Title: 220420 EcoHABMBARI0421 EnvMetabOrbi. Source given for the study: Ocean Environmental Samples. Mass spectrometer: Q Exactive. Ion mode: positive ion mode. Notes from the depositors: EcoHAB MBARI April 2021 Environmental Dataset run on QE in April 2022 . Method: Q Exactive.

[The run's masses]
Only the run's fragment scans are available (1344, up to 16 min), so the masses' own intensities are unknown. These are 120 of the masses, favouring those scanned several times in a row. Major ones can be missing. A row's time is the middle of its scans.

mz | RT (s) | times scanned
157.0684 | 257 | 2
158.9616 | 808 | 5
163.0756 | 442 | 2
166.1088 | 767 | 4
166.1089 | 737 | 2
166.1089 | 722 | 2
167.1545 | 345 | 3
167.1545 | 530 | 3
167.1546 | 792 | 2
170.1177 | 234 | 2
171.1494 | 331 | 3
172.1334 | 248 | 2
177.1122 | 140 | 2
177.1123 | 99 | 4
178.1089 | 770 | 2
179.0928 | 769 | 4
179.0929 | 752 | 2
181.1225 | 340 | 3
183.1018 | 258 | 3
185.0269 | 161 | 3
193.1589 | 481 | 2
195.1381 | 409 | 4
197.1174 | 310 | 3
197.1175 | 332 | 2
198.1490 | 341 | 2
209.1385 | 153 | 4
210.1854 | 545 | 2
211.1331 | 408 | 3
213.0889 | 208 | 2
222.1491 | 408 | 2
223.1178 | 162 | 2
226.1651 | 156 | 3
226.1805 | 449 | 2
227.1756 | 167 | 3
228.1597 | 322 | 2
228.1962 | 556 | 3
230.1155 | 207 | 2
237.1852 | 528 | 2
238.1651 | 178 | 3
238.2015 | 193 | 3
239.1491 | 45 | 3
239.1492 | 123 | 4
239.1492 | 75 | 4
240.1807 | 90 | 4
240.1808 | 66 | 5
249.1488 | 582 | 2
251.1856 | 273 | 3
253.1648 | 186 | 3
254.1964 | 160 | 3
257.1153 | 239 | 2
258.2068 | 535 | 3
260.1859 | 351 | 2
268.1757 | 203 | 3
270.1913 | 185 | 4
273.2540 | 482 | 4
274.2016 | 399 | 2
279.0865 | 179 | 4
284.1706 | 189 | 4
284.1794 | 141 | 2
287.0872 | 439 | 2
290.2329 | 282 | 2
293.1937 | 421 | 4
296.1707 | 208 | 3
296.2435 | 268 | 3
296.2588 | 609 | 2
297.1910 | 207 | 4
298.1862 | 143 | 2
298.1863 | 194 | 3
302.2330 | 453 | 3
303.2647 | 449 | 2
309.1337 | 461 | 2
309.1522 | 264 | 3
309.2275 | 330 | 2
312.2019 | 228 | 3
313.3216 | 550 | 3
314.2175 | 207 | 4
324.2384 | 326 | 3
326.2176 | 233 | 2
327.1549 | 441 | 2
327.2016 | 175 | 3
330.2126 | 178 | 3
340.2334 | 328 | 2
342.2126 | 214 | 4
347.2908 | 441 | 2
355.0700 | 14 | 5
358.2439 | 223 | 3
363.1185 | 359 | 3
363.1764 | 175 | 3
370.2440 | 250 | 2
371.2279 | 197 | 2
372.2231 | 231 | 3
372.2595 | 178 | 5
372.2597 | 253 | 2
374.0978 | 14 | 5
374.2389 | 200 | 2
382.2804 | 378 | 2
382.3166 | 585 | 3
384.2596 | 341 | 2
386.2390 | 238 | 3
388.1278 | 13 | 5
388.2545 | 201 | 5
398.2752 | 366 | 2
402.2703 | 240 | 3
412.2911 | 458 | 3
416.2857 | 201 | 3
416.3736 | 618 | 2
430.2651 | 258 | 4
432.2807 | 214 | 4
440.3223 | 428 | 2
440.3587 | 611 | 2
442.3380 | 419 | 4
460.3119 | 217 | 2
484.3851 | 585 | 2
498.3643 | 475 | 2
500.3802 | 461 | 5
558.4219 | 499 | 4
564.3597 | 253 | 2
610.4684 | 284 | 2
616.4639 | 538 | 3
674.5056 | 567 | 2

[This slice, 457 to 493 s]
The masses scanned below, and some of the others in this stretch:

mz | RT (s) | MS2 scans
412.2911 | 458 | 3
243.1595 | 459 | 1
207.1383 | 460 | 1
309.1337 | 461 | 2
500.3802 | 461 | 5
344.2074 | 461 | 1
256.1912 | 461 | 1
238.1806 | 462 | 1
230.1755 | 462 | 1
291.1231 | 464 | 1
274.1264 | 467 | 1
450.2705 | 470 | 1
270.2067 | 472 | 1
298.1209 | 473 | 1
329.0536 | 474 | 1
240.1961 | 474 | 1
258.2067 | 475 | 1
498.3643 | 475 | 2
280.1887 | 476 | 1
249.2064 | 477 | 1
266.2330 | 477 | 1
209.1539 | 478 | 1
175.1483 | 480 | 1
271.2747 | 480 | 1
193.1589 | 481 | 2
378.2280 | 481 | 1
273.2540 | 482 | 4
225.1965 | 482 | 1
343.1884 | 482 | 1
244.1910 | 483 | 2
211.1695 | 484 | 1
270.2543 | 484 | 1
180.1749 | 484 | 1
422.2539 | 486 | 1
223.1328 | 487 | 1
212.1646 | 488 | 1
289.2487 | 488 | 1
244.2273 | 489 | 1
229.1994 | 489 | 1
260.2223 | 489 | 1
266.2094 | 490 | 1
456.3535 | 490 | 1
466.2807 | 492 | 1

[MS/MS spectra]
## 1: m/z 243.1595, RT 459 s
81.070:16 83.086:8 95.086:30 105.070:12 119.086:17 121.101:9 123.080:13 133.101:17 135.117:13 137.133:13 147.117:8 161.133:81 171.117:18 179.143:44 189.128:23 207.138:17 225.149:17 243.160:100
Precursor loses H2O to 225.149, 2 H2O to 207.138, 3 H2O to 189.128, CH2O2 + H2O to 179.143. Fragments: 179.143 C12H19O+, 161.133 C12H17+, 95.086 C7H11+. A weak lead: FA 13:2;O2, C13H22O4, [M+H]+.

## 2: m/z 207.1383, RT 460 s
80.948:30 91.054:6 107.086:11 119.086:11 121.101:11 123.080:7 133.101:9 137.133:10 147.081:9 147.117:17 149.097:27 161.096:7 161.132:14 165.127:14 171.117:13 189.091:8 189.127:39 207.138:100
Appears at about the same time as scan 1, and together they fit one molecule, C13H22O4, as [M+H]+ there and [M+H-2H2O]+ here. The ion is then C13H19O2+.

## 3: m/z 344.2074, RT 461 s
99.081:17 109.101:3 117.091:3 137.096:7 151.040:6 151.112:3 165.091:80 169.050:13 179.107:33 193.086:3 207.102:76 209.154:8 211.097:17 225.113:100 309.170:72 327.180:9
Assigned product ions: 309.170 C17H25O5+, 225.113 C12H17O4+, 165.091 C10H13O2+. C17H30NO6+; most likely C17H26O6 as [M+NH4]+. No structure assigned.

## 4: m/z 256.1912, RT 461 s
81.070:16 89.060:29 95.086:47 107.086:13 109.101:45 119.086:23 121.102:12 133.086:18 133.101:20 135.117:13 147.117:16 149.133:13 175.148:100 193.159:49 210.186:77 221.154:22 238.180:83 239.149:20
Fragment formulas: 238.180 C14H24NO2+, 210.186 C13H24NO+, 175.148 C13H19+. C14H26NO3+; most likely C14H25NO3 as [M+H]+. No structure assigned.

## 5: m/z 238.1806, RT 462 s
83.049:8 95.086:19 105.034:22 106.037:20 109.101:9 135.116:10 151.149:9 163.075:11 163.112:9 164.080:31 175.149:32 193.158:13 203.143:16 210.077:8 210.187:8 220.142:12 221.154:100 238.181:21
Elutes with scan 4, and the two masses fit one molecule, C14H25NO3, as [M+H]+ there and [M+H-H2O]+ here. The ion is then C14H24NO2+.

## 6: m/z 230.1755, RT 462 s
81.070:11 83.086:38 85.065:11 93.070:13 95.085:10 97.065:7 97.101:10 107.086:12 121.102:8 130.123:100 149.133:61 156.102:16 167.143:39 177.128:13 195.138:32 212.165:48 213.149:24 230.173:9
Fragments: 149.133 C11H17+, 130.123 C7H16NO+. The ion is C12H24NO3+.

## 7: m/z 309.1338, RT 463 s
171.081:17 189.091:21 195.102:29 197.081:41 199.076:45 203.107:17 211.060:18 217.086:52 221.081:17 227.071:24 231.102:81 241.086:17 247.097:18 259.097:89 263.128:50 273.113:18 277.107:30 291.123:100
Peaks explained: 291.123 C16H19O5+, 259.097 C15H15O4+, 231.102 C14H15O3+, 217.086 C13H13O3+. C16H21O6+; most likely C16H20O6 as [M+H]+. No structure assigned. Likely class: Prenol lipids.

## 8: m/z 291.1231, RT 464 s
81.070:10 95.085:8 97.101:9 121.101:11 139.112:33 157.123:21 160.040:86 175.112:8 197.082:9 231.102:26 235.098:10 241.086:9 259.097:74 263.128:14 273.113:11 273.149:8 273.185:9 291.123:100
Elutes with scan 7, and the two masses fit one molecule, C16H20O6, as [M+H]+ there and [M+H-H2O]+ here. That would make the ion C16H19O5+.

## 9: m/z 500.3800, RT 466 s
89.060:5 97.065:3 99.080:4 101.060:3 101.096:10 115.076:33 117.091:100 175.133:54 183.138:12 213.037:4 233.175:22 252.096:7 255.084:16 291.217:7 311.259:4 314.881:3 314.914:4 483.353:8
Likely PPG (8), CC(O)COC(C)COC(C)COC(C)COC(C)COC(C)COC(C)COC(C)CO (C24H50O9, [M+NH4]+). Likely class: Organooxygen compounds.
Candidates for C24H50O9 [M+NH4]+, with the chance of each:
0.74 PPG (8), CC(O)COC(C)COC(C)COC(C)COC(C)COC(C)COC(C)COC(C)CO
0.05 OCCCOCCCOCCCOCCCOCCCOCCCOCCCOCCCO
0.04 CC(O)COC(C)COC(C)COC(C)COCC(C)OCC(C)OCC(C)OCC(C)O
0.17 not listed

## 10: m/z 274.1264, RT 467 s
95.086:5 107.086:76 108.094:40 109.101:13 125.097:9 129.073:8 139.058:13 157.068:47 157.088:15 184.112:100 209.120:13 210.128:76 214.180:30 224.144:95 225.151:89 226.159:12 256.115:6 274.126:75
Peaks explained: 224.144 C16H18N+, 210.128 C15H16N+, 184.112 C13H14N+, 107.086 C8H11+. Best ion formula, uncertain: C16H20NOS+.

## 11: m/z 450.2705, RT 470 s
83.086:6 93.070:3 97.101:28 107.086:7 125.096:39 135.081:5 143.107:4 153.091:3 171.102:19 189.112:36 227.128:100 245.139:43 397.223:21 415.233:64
Fragment formulas: 415.233 C21H35O8+, 245.139 C12H21O5+, 227.128 C12H19O4+, 189.112 C9H17O4+, 125.096 C8H13O+, 97.101 C7H13+. Best ion formula, uncertain: C21H40NO9+.

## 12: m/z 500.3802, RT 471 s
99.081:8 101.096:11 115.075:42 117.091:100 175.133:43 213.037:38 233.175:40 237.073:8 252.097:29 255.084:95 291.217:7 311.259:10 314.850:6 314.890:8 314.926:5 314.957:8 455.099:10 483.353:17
Precursor loses NH3 to 483.353. Fragment formulas: 233.175 C12H25O4+, 175.133 C9H19O3+, 117.091 C6H13O2+, 115.075 C6H11O2+. [M+NH4]+ of C24H50O9; probably PPG (8), CC(O)COC(C)COC(C)COC(C)COC(C)COC(C)COC(C)COC(C)CO or a near isomer. Likely class: Organooxygen compounds.
Candidates for C24H50O9 [M+NH4]+, with the chance of each:
0.38 PPG (8), CC(O)COC(C)COC(C)COC(C)COC(C)COC(C)COC(C)COC(C)CO
0.04 OCCCOCCCOCCCOCCCOCCCOCCCOCCCOCCCO
0.58 not listed

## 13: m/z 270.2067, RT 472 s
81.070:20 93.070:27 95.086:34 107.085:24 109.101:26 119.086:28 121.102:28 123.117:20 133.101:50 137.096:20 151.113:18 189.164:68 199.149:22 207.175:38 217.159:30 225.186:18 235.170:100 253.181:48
Peaks explained: 235.170 C15H23O2+, 189.164 C14H21+. The ion is C15H28NO3+.

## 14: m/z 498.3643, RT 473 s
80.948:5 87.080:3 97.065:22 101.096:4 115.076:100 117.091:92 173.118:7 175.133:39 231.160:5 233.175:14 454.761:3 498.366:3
Fragment formulas: 175.133 C9H19O3+, 117.091 C6H13O2+, 115.076 C6H11O2+. C24H52NO9+; most likely C24H48O9 as [M+NH4]+. No structure assigned.

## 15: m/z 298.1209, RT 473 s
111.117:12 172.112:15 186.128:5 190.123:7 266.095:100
Precursor loses CH4O to 266.095. Assigned ions: 266.095 C14H17ClNO2+, 190.123 C12H16NO+, 186.128 C13H16N+, 172.112 C12H14N+, 111.117 C8H15+. [M+H]+ of C15H20ClNO3; probably Metolachlor-TP SYN547977, COCC(C)N(C(=O)CCl)c1c(C)cccc1C(C)=O or a near isomer.
Candidates for C15H20ClNO3 [M+H]+, with the chance of each:
0.37 Metolachlor-TP SYN547977, COCC(C)N(C(=O)CCl)c1c(C)cccc1C(C)=O
0.63 not listed

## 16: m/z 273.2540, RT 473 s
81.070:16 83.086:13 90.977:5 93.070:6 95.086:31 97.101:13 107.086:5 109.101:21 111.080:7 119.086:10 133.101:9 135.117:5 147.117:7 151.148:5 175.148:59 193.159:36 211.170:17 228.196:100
Precursor loses C2H7N to 228.196. Small ions: 109.101 C8H13+, 97.101 C7H13+, 95.086 C7H11+, 83.086 C6H11+, 81.070 C6H9+. Tentative formulas, best first: C15H33N2O2+, score 0.17.

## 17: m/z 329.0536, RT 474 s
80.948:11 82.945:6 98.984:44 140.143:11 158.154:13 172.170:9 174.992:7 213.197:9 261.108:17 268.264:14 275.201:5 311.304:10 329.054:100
Unknown.

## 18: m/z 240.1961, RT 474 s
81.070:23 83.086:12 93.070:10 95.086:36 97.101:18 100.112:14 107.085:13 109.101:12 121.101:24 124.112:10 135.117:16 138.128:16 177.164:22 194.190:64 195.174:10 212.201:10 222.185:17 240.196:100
Fragments: 194.190 C13H24N+, 95.086 C7H11+. The ion is C14H26NO2+.

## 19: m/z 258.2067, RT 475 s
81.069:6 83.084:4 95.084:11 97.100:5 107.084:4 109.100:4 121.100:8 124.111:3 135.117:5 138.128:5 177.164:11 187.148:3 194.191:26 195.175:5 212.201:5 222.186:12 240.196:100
Assigned product ions: 240.196 C14H26NO2+, 222.186 C14H24NO+, 194.191 C13H24N+. C14H28NO3+; most likely C14H27NO3 as [M+H]+. No structure assigned. Likely class: Fatty Acyls.
Candidates for C14H27NO3 [M+H]+, with the chance of each:
0.12 14-amino-14-oxotetradecanoic acid, NC(=O)CCCCCCCCCCCCC(=O)O (in silico)
0.06 14-amino-7-oxotetradecanoic acid, NCCCCCCCC(=O)CCCCCC(=O)O
0.82 not listed

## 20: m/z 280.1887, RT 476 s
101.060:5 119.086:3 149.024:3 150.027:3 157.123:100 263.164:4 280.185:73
Appears at about the same time as scan 19, and together they fit one molecule, C14H27NO3, as [M+H]+ there and [M+Na]+ here. From this scan alone: Small ions: 157.123 C9H17O2+. Tentative formulas, best first: C14H27NNaO3+, score 0.12.

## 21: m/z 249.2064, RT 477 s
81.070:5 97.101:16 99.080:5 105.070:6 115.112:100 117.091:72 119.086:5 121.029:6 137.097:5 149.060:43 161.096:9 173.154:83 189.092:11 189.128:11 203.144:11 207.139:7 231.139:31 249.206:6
C13H29O4+; most likely C13H28O4 as [M+H]+. No structure assigned. Likely class: Organooxygen compounds.

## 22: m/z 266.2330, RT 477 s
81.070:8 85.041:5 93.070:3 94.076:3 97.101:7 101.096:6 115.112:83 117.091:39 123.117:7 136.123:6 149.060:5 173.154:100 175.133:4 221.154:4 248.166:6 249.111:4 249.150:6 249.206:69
Comes out with scan 21, and together they fit one molecule, C13H28O4, as [M+H]+ there and [M+NH4]+ here. Precursor loses NH3 to 249.206. Fragments: 249.206 C13H29O4+, 173.154 C10H21O2+, 115.112 C7H15O+. [M+NH4]+ of C13H28O4; best candidate, uncertain: Tri(propylene glycol) butyl ether, CCCCOCC(C)OCC(C)OCC(C)O. Likely class: Organooxygen compounds.
Candidates for C13H28O4 [M+NH4]+, with the chance of each:
0.69 Tri(propylene glycol) butyl ether, CCCCOCC(C)OCC(C)OCC(C)O
0.08 3-[3-(3-butoxypropoxy)propoxy]propan-1-ol, CCCCOCCCOCCCOCCCO
0.23 not listed

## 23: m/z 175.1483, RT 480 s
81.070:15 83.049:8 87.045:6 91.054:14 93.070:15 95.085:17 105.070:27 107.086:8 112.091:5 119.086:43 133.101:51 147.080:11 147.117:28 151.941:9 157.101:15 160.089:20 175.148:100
Fragment formulas: 147.117 C11H15+, 133.101 C10H13+, 119.086 C9H11+. The ion is C13H19+.
Candidates for C13H20O [M+H-H2O]+, with the chance of each:
0.12 2,5,5-trimethyl-1,3,6,7-tetrahydronaphthalen-2-ol, CC1(O)CC=C2C(=CCCC2(C)C)C1
0.03 CC1=CC2=CC(O)CC(C)(C)C2CC1 (in silico)
0.85 not listed

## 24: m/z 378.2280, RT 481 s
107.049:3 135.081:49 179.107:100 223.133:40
Assigned ions: 223.133 C13H19O3+, 179.107 C11H15O2+, 135.081 C9H11O+. Likely CC(C)(c1ccc(OCCO)cc1)c1ccc(OCCOCCO)cc1 (C21H28O5, [M+NH4]+). Likely class: Benzene and substituted derivatives.
Candidates for C21H28O5 [M+NH4]+, with the chance of each:
0.81 CC(C)(c1ccc(OCCO)cc1)c1ccc(OCCOCCO)cc1
0.19 not listed

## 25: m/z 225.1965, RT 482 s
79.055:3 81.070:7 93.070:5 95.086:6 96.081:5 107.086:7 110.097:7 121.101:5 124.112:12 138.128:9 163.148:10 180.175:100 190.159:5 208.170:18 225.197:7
Fragment formulas: 208.170 C13H22NO+, 180.175 C12H22N+. The ion is C13H25N2O+.

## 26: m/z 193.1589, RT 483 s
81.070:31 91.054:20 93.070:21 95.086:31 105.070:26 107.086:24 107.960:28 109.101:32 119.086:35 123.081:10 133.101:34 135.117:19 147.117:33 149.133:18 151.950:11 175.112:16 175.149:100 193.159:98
Peaks explained: 175.149 C13H19+, 119.086 C9H11+. The ion is C13H21O+.

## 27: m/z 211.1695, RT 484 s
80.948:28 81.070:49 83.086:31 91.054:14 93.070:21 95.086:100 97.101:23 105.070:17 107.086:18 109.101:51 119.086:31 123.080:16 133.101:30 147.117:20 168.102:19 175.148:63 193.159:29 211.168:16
Peaks explained: 175.148 C13H19+, 95.086 C7H11+. The ion is C13H23O2+.

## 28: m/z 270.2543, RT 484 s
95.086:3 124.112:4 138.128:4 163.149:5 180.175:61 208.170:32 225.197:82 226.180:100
Precursor loses C2H7N to 225.197.

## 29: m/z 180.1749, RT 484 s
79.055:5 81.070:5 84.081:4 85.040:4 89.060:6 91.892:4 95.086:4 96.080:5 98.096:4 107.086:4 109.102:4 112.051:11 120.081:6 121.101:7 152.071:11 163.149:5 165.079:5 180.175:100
Precursor loses NH3 to 163.149, C3H9N to 121.101. Peaks explained: 121.101 C9H13+, 79.055 C6H7+. C12H22N+; most likely C12H21N as [M+H]+. No structure assigned.

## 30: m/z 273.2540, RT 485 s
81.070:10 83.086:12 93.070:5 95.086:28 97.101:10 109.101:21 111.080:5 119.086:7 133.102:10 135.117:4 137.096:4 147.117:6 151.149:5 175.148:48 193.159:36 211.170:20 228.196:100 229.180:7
Precursor loses C2H7N to 228.196. Small ions: 109.101 C8H13+, 97.101 C7H13+, 95.086 C7H11+, 83.086 C6H11+, 81.070 C6H9+. Tentative formulas, best first: C15H33N2O2+, score 0.18.

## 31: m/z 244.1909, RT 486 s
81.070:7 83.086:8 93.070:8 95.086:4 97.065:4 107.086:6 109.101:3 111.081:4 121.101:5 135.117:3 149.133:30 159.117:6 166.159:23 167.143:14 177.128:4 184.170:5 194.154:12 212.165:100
The ion is C13H26NO3+. Likely class: Fatty Acyls.

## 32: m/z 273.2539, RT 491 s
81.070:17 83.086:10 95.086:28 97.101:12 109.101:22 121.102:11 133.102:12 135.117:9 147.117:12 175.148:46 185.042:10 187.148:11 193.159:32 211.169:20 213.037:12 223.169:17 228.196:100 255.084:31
Precursor loses C2H7N to 228.196. Small ions: 109.101 C8H13+, 97.101 C7H13+, 95.086 C7H11+, 83.086 C6H11+, 81.070 C6H9+.

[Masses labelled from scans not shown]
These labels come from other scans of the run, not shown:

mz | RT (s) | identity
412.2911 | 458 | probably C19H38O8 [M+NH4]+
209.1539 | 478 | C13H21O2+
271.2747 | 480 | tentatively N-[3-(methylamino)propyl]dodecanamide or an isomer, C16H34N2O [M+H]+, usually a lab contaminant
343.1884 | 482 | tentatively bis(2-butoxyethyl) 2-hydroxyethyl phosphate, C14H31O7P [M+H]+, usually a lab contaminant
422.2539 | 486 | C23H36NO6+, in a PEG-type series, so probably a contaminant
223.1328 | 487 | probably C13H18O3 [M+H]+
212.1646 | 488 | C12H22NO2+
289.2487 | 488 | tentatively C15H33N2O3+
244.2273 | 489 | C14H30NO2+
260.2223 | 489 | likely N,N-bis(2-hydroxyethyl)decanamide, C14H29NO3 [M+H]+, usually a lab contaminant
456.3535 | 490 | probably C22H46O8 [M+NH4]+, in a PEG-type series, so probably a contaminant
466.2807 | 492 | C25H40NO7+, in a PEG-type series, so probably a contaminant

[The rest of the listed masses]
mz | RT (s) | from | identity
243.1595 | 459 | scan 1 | tentatively FA 13:2;O2, C13H22O4 [M+H]+
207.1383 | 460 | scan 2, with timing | probably [M+H-2H2O]+ of the molecule that gives 243.1595 (tentatively FA 13:2;O2)
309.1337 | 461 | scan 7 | probably C16H20O6 [M+H]+
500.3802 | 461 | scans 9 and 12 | likely PPG (8), C24H50O9 [M+NH4]+, usually a lab contaminant
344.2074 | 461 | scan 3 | probably C17H26O6 [M+NH4]+
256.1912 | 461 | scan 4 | probably C14H25NO3 [M+H]+
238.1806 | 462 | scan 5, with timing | probably [M+H-H2O]+ of the molecule that gives 256.1912 (C14H25NO3)
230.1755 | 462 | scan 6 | C12H24NO3+
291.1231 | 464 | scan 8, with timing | probably [M+H-H2O]+ of the molecule that gives 309.1337 (C16H20O6)
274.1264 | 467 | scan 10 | tentatively C16H20NOS+
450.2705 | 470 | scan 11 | tentatively C21H40NO9+
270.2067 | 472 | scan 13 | C15H28NO3+
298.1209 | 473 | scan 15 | likely Metolachlor-TP SYN547977 or an isomer, C15H20ClNO3 [M+H]+
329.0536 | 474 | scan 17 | unlabelled
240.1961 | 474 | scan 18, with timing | probably [M+H-H2O]+ of the molecule that gives 258.2067 (C14H27NO3)
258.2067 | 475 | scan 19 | probably C14H27NO3 [M+H]+
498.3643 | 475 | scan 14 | probably C24H48O9 [M+NH4]+
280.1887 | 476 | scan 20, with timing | probably [M+Na]+ of the molecule that gives 258.2067 (C14H27NO3)
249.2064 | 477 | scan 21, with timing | probably [M+H]+ of the molecule that gives 266.2330 (tentatively Tri(propylene glycol) butyl ether), usually a lab contaminant
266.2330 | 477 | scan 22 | tentatively Tri(propylene glycol) butyl ether, C13H28O4 [M+NH4]+, usually a lab contaminant
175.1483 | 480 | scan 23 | C13H19+
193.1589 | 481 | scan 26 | C13H21O+
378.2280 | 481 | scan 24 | likely CC(C)(c1ccc(OCCO)cc1)c1ccc(OCCOCCO)cc1, C21H28O5 [M+NH4]+, usually a lab contaminant
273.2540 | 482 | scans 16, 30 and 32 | unlabelled
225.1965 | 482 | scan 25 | C13H25N2O+
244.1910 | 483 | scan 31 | C13H26NO3+
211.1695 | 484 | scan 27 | C13H23O2+
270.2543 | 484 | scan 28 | unlabelled
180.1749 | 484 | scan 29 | probably C12H21N [M+H]+
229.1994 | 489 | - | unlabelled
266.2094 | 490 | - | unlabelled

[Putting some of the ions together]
- At 459 s, 2 masses probably come from one molecule, tentatively FA 13:2;O2 (C13H22O4): 243.1595 [M+H]+ and 207.1383 [M+H-2H2O]+.
- At 461 s, 2 masses probably come from one molecule, C16H20O6: 309.1337 [M+H]+ and 291.1231 [M+H-H2O]+.
- At 461 s, 2 masses probably come from one molecule, C14H25NO3: 256.1912 [M+H]+ and 238.1806 [M+H-H2O]+.
- At 475 s, 3 masses probably come from one molecule, C14H27NO3: 258.2067 [M+H]+, 280.1887 [M+Na]+ and 240.1961 [M+H-H2O]+.
- At 477 s, 2 masses probably come from one molecule, tentatively Tri(propylene glycol) butyl ether (C13H28O4), usually a lab contaminant: 266.2330 [M+NH4]+ and 249.2064 [M+H]+.